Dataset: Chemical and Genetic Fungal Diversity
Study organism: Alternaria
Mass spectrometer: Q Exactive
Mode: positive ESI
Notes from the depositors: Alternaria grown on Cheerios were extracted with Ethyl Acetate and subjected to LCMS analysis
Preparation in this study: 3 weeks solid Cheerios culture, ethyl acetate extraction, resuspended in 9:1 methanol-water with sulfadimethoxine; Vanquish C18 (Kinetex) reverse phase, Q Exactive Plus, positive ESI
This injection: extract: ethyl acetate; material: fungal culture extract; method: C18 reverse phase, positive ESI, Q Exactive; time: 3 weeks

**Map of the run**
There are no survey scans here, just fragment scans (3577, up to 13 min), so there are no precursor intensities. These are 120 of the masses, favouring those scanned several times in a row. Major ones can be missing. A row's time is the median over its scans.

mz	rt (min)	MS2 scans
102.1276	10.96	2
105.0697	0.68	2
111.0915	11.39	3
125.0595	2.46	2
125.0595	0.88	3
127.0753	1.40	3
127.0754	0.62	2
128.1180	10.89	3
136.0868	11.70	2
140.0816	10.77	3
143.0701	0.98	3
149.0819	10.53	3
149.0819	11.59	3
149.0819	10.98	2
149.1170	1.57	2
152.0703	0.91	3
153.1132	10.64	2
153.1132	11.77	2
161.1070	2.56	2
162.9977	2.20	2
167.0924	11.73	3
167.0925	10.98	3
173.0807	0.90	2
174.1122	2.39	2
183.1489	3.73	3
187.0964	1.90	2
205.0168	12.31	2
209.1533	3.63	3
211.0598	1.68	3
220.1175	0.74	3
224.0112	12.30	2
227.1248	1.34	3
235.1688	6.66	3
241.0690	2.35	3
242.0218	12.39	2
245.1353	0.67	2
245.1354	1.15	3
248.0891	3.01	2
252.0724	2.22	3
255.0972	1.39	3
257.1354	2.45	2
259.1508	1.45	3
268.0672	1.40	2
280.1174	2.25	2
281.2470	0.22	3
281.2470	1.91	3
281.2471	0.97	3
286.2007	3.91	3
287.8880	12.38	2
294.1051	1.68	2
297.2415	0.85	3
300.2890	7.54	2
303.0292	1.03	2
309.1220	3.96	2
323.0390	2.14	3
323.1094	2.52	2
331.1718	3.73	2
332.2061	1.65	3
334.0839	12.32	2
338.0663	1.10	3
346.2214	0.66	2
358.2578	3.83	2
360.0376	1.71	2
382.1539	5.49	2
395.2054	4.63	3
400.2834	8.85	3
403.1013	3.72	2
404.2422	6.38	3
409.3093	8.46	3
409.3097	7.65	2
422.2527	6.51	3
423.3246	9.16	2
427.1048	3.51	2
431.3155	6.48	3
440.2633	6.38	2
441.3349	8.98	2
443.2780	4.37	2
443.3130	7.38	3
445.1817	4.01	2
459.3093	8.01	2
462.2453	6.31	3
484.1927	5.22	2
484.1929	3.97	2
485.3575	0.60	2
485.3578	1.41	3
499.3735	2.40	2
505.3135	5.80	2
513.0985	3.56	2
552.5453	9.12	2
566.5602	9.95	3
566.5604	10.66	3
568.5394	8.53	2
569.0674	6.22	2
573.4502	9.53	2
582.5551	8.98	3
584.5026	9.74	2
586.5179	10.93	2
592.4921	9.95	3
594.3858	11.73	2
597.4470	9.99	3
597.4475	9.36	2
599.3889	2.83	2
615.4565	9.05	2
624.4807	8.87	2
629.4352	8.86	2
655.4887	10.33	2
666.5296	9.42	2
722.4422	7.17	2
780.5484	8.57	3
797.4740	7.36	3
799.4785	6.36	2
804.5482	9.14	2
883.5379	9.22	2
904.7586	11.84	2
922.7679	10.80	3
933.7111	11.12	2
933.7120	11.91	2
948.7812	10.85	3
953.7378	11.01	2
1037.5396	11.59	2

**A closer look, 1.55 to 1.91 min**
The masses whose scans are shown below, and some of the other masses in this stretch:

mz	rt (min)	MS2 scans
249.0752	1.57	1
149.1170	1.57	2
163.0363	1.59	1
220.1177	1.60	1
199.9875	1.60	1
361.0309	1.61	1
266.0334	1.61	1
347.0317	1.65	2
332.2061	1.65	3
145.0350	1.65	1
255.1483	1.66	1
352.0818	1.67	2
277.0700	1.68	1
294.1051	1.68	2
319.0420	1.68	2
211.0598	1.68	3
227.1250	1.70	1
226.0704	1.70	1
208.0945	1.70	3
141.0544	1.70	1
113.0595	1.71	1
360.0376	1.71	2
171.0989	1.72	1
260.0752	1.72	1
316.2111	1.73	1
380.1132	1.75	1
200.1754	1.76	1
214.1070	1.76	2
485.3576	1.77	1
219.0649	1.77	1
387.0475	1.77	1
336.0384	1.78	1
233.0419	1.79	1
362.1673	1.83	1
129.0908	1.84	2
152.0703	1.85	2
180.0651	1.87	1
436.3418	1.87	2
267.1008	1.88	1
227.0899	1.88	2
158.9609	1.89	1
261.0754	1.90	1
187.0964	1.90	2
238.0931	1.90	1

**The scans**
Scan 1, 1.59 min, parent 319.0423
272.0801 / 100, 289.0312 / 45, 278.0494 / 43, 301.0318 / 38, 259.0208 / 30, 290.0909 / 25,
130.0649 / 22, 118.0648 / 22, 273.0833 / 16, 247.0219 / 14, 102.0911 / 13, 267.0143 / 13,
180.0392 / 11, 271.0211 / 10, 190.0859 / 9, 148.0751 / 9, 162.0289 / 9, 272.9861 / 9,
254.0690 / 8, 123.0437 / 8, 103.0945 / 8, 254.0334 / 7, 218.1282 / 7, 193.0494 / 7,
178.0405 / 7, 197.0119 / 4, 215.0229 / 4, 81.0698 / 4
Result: Best ion formula, uncertain: C13H12NaO8+. A better scan would help confirm this. Much of the strong signal is not assigned to this ion.

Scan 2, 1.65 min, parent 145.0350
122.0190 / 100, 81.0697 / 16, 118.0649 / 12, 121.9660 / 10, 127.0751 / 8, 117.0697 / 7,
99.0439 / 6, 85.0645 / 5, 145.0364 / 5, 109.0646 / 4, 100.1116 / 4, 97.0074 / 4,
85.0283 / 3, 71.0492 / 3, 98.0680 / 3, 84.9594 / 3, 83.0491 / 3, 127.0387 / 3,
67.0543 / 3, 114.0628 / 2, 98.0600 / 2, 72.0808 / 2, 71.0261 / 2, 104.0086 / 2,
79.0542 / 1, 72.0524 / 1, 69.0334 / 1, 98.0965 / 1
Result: Low-mass fragments fit 99.0439 C5H7O2+. Formula: undetermined. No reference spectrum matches.

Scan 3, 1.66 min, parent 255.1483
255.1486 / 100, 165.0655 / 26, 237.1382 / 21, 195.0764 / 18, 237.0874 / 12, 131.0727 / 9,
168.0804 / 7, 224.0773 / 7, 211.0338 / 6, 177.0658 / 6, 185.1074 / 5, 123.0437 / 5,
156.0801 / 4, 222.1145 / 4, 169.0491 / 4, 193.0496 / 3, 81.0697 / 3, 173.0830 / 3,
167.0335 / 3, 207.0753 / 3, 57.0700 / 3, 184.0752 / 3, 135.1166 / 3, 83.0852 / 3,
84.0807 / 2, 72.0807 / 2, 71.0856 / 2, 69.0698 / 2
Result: Reads as calcium adduct ion (CaC10H23N4O+). Estimated probability 0.57.

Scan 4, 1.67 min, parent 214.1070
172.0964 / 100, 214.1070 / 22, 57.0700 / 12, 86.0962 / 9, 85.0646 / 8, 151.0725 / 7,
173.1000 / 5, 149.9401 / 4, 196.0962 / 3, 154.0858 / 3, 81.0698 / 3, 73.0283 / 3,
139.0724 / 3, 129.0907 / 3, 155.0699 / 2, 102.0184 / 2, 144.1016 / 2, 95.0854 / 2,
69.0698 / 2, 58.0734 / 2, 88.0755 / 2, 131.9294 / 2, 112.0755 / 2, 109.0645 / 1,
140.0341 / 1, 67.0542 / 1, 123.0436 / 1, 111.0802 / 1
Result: Composition C10H16NO4+; not identified further. Estimated probability 1.00.
Peak assignments:
  57.0700: C4H9+
  85.0646: C5H9O+
  86.0962: C5H12N+
  172.0964: C8H14NO3+ loss of C2H2O
  214.1070: C10H16NO4+ (precursor)

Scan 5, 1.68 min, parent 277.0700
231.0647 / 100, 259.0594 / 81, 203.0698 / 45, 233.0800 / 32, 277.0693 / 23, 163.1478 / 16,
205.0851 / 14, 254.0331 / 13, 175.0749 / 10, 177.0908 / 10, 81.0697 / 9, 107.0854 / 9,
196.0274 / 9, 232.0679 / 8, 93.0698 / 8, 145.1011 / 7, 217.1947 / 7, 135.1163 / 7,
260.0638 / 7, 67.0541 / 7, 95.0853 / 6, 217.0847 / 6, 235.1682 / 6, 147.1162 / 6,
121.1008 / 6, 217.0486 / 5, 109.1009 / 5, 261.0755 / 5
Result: Likely formula C14H12O6 ([M+H]+, ion C14H13O6+). Estimated probability 0.96.
Peak assignments:
  67.0541: C5H7+
  81.0697: C6H9+
  93.0698: C7H9+
  145.1011: C11H13+
  175.0749: C11H11O2+
  177.0908: C11H13O2+ loss of C3O4
  203.0698: C12H11O3+ loss of C2H2O3
  205.0851: C12H13O3+ loss of C2O3
  217.0486: C12H9O4+ loss of C2H4O2
  231.0647: C13H11O4+ loss of CH2O2
  233.0800: C13H13O4+ loss of CO2
  259.0594: C14H11O5+ loss of H2O
  277.0693: C14H13O6+ (precursor)

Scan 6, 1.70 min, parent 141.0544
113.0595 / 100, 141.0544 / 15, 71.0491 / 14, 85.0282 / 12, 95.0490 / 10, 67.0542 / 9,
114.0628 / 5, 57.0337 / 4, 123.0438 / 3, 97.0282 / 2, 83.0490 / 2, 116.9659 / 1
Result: Composition C7H9O3+; not identified further. Estimated probability 1.00.
Peak assignments:
  57.0337: C3H5O+ loss of C4H4O2
  67.0542: C5H7+ loss of C2H2O3
  71.0491: C4H7O+ loss of C3H2O2
  85.0282: C4H5O2+ loss of C3H4O
  95.0490: C6H7O+ loss of CH2O2
  113.0595: C6H9O2+ loss of CO
  141.0544: C7H9O3+ (precursor)

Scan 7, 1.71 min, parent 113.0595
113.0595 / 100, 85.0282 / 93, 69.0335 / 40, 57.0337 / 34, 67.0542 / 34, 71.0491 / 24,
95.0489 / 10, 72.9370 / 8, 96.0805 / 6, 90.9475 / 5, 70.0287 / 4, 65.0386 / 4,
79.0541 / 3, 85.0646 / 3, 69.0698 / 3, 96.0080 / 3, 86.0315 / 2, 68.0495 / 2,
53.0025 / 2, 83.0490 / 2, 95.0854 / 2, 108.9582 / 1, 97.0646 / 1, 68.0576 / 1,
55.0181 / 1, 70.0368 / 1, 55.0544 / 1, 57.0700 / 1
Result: Composition C6H9O2+; not identified further. Estimated probability 1.00.
Peak assignments:
  57.0337: C3H5O+ loss of C3H4O
  67.0542: C5H7+ loss of CH2O2
  69.0335: C4H5O+ loss of C2H4O
  71.0491: C4H7O+ loss of C2H2O
  85.0282: C4H5O2+ loss of C2H4
  95.0489: C6H7O+ loss of H2O
  113.0595: C6H9O2+ (precursor)

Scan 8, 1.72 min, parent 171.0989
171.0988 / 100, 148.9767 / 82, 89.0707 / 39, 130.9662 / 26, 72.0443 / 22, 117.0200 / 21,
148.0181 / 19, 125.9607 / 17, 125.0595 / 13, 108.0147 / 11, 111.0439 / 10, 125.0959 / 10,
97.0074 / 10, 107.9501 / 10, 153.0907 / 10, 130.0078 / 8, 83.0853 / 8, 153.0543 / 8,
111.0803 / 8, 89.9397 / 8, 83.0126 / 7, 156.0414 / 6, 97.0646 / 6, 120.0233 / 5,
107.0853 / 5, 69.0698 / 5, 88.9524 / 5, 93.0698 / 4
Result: Low-mass fragments fit 125.0595 C7H9O2+, 111.0439 C6H7O2+, 97.0646 C6H9O+. Formula: undetermined. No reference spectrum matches.

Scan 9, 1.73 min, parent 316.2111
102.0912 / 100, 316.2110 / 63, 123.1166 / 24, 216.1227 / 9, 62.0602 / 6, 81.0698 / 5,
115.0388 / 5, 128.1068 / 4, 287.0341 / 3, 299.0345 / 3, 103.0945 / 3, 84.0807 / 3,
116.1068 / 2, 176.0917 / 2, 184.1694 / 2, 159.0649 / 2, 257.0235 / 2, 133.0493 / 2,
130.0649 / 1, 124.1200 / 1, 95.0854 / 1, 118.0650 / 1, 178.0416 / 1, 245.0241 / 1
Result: Likely formula C16H29NO5 ([M+H]+, ion C16H30NO5+). Estimated probability 0.89. Likely class: Fatty Acyls.
Peak assignments:
  62.0602: C2H8NO+
  81.0698: C6H9+
  102.0912: C5H12NO+
  115.0388: C5H7O3+
  123.1166: C9H15+
  216.1227: C10H18NO4+
  316.2110: C16H30NO5+ (precursor)
Candidates for C16H29NO5 [M+H]+, with the chance of each:
  COC(=O)CCC(=O)OCCN1C(C)(C)CC(O)CC1(C)C (0.11)
  CC1(C)CC(OC(=O)CCCC(=O)O)CC(C)(C)N1CCO (in silico) (0.03)
  COC(=O)CCC(=O)OC1CC(C)(C)N(CCO)C(C)(C)C1 (in silico) (0.03)
  something else (0.83)

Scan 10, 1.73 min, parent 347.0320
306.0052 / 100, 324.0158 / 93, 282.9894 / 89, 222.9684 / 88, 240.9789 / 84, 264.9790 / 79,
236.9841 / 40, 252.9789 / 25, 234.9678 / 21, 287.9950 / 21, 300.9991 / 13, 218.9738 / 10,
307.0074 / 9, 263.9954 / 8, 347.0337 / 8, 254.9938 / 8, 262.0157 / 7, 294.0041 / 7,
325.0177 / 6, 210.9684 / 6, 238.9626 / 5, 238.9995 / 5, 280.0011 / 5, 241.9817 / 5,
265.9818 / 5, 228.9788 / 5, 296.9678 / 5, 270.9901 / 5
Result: Reads as iron adduct ion (FeC14H15N2O5+). Estimated probability 0.90.

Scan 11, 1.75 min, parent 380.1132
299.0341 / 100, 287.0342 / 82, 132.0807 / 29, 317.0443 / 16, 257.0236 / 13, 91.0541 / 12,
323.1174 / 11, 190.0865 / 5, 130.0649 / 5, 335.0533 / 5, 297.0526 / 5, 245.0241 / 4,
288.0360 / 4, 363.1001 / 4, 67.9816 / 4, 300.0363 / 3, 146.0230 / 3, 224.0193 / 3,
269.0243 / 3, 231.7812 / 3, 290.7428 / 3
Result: Low-mass fragments fit 132.0807 C9H10N+, 130.0649 C9H8N+, 91.0541 C7H7+. Formula candidates: C16H23NNaO6S+, score 0.11. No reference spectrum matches.

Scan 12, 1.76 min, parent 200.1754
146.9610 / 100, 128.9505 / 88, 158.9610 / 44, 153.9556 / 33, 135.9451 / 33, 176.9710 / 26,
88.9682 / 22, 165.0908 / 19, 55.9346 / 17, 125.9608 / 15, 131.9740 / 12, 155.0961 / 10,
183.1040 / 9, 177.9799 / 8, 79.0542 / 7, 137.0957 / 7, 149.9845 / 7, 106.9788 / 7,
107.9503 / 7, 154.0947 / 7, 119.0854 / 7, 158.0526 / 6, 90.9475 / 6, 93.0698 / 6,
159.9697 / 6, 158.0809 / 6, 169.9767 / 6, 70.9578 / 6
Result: Formula: undetermined. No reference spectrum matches.

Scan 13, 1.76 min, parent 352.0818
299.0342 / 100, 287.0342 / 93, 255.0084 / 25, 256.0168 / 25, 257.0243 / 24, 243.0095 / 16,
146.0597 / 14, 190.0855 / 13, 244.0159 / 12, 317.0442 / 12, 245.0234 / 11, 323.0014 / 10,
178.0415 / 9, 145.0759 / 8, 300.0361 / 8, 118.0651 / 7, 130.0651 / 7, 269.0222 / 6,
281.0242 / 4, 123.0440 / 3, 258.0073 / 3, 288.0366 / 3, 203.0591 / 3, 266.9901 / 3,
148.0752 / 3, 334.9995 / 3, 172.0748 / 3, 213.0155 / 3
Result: [M+NH4]+ of C13H16Cl2N2O4; best candidate, uncertain: CC(=O)Nc1ccc(C(O)C(CO)NC(=O)C(Cl)Cl)cc1. Estimated probability 0.63. Likely class: Benzene and substituted derivatives.
Peak assignments:
  118.0651: C8H8N+
  130.0651: C9H8N+
  145.0759: C9H9N2+
  146.0597: C9H8NO+
  178.0415: C10H9ClN+
  190.0855: C11H12NO2+
  244.0159: C10H10Cl2N2O+•
  245.0234: C10H11Cl2N2O+
  255.0084: C11H9Cl2N2O+
  256.0168: C11H10Cl2N2O+•
  257.0243: C11H11Cl2N2O+
  287.0342: C12H13Cl2N2O2+
  299.0342: C13H13Cl2N2O2+ loss of 2 H2O + NH3
  317.0442: C13H15Cl2N2O3+ loss of H2O + NH3
Candidates for C13H16Cl2N2O4 [M+NH4]+, with the chance of each:
  CC(=O)Nc1ccc(C(O)C(CO)NC(=O)C(Cl)Cl)cc1 (0.63)
  CC(=O)Nc1cccc(C(O)C(CO)NC(=O)C(Cl)Cl)c1 (in silico) (0.03)
  something else (0.34)

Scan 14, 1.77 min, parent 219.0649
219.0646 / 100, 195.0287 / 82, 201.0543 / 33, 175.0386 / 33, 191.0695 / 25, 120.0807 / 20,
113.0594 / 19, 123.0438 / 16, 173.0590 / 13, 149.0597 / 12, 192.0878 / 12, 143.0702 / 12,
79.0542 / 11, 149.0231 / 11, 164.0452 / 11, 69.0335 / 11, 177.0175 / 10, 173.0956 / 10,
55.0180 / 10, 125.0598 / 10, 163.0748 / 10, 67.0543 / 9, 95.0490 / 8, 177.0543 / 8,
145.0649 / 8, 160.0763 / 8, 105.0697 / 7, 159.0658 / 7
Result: Precursor loses H2O to 201.0543, CO to 191.0695, C3H6 to 177.0175, CH2O2 to 173.0590. Low-mass fragments fit 143.0702 C7H11O3+, 125.0598 C7H9O2+, 123.0438 C7H7O2+, 113.0594 C6H9O2+, 105.0697 C8H9+, 95.0490 C6H7O+, 79.0542 C6H7+, 69.0335 C4H5O+, 67.0543 C5H7+, 55.0180 C3H3O+. Formula: undetermined. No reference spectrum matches.

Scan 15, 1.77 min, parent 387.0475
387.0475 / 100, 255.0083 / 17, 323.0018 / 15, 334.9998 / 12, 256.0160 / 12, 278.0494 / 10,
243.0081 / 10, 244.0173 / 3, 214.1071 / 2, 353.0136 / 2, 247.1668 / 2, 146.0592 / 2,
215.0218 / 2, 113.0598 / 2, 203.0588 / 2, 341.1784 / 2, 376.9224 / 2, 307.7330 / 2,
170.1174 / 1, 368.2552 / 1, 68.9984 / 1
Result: Low-mass fragments fit 170.1174 C9H16NO2+, 113.0598 C6H9O2+. Formula: undetermined. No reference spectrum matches.

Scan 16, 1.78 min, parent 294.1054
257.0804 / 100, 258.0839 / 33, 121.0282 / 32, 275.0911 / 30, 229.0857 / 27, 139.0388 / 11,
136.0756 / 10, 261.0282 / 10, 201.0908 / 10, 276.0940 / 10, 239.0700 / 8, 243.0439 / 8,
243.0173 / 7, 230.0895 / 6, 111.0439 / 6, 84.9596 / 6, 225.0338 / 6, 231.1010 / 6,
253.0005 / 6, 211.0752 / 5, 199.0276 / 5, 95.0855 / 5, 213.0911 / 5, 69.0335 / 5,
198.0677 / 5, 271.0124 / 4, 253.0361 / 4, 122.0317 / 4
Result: Low-mass fragments fit 139.0388 C7H7O3+, 136.0756 C8H10NO+, 111.0439 C6H7O2+. Formula: undetermined. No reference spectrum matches.

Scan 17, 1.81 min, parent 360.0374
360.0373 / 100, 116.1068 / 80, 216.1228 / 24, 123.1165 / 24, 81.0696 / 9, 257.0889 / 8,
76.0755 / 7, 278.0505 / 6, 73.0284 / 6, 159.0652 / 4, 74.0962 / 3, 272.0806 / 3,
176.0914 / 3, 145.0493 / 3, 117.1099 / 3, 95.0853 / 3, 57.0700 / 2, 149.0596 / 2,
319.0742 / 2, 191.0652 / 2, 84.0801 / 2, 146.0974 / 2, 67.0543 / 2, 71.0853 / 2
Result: Low-mass fragments fit 123.1165 C9H15+, 116.1068 C6H14NO+, 81.0696 C6H9+, 76.0755 C3H10NO+, 73.0284 C3H5O2+. Formula: undetermined. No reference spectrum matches.

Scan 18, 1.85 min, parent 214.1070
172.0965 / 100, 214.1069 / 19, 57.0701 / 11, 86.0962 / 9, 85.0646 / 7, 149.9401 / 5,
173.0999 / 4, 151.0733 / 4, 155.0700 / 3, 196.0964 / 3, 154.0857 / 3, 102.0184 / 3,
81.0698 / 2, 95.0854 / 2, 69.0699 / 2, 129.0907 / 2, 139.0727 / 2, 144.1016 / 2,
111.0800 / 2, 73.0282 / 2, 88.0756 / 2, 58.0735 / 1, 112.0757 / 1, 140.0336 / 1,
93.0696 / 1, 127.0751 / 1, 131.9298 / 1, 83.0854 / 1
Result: Composition C10H16NO4+; not identified further. Estimated probability 1.00.
Peak assignments:
  57.0701: C4H9+
  85.0646: C5H9O+
  86.0962: C5H12N+
  172.0965: C8H14NO3+ loss of C2H2O
  214.1069: C10H16NO4+ (precursor)

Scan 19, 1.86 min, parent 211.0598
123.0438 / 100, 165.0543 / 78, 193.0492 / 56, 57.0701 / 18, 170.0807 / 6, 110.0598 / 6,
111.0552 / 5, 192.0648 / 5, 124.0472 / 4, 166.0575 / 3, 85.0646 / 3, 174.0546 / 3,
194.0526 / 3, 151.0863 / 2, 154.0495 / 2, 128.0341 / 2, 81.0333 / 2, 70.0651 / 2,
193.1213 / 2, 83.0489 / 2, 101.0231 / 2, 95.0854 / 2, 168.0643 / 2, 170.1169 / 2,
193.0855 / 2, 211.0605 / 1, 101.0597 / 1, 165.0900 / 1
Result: Likely formula C10H10O5 ([M+H]+, ion C10H11O5+). Estimated probability 0.99.
Peak assignments:
  123.0438: C7H7O2+ loss of C3H4O3
  165.0543: C9H9O3+ loss of CH2O2
  193.0492: C10H9O4+ loss of H2O
  211.0605: C10H11O5+ (precursor)

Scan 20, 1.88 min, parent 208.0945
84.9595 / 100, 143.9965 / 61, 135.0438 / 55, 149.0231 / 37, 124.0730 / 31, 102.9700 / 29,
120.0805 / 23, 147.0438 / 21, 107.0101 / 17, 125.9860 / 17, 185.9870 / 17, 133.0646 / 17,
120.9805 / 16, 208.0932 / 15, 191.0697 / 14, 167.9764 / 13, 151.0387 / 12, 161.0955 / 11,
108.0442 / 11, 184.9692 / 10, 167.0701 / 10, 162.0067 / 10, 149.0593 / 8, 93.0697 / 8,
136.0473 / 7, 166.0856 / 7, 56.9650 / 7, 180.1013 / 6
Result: Best ion formula, uncertain: C9H15NNaO3+. Another ion of the same compound would help confirm this. Much of the strong signal is not assigned to this ion.

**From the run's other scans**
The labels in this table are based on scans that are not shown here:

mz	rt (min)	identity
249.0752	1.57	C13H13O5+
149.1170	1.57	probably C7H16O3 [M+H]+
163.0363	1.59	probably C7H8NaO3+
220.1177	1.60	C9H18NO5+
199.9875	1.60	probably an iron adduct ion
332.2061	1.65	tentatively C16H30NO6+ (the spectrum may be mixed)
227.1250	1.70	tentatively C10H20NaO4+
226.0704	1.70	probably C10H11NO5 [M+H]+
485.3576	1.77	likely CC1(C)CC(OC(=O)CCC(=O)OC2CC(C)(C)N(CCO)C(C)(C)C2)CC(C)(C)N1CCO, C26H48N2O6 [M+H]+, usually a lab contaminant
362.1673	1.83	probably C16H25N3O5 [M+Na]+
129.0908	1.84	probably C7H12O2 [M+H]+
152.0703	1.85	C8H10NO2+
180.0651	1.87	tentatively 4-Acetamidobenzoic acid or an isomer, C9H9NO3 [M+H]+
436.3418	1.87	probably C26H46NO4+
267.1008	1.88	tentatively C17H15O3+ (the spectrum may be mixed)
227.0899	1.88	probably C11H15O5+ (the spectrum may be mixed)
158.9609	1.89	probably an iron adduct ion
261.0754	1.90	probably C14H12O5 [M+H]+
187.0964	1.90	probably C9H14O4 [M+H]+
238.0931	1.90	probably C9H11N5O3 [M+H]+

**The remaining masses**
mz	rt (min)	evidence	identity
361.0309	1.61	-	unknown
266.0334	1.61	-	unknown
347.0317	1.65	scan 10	probably an iron adduct ion
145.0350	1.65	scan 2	unknown
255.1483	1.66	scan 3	probably a calcium adduct ion
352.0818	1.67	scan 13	tentatively CC(=O)Nc1ccc(C(O)C(CO)NC(=O)C(Cl)Cl)cc1, C13H16Cl2N2O4 [M+NH4]+
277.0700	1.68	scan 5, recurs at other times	probably C14H12O6 [M+H]+ (perhaps background, or a peak's tail)
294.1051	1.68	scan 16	unknown
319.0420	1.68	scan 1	tentatively C13H12NaO8+ (the spectrum may be mixed)
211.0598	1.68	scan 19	probably C10H10O5 [M+H]+
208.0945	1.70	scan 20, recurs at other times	tentatively C9H15NNaO3+ (the spectrum may be mixed) (perhaps background, or a peak's tail)
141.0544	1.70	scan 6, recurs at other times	C7H9O3+ (perhaps background, or a peak's tail)
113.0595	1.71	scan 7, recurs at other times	C6H9O2+ (perhaps background, or a peak's tail)
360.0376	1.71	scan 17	unknown
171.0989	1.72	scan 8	unknown
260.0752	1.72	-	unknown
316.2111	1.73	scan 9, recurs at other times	probably C16H29NO5 [M+H]+ (perhaps background, or a peak's tail)
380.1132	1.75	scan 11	unknown
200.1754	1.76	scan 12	unknown
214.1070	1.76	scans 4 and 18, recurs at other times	C10H16NO4+ (perhaps background, or a peak's tail)
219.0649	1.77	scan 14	unknown
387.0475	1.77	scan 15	unknown
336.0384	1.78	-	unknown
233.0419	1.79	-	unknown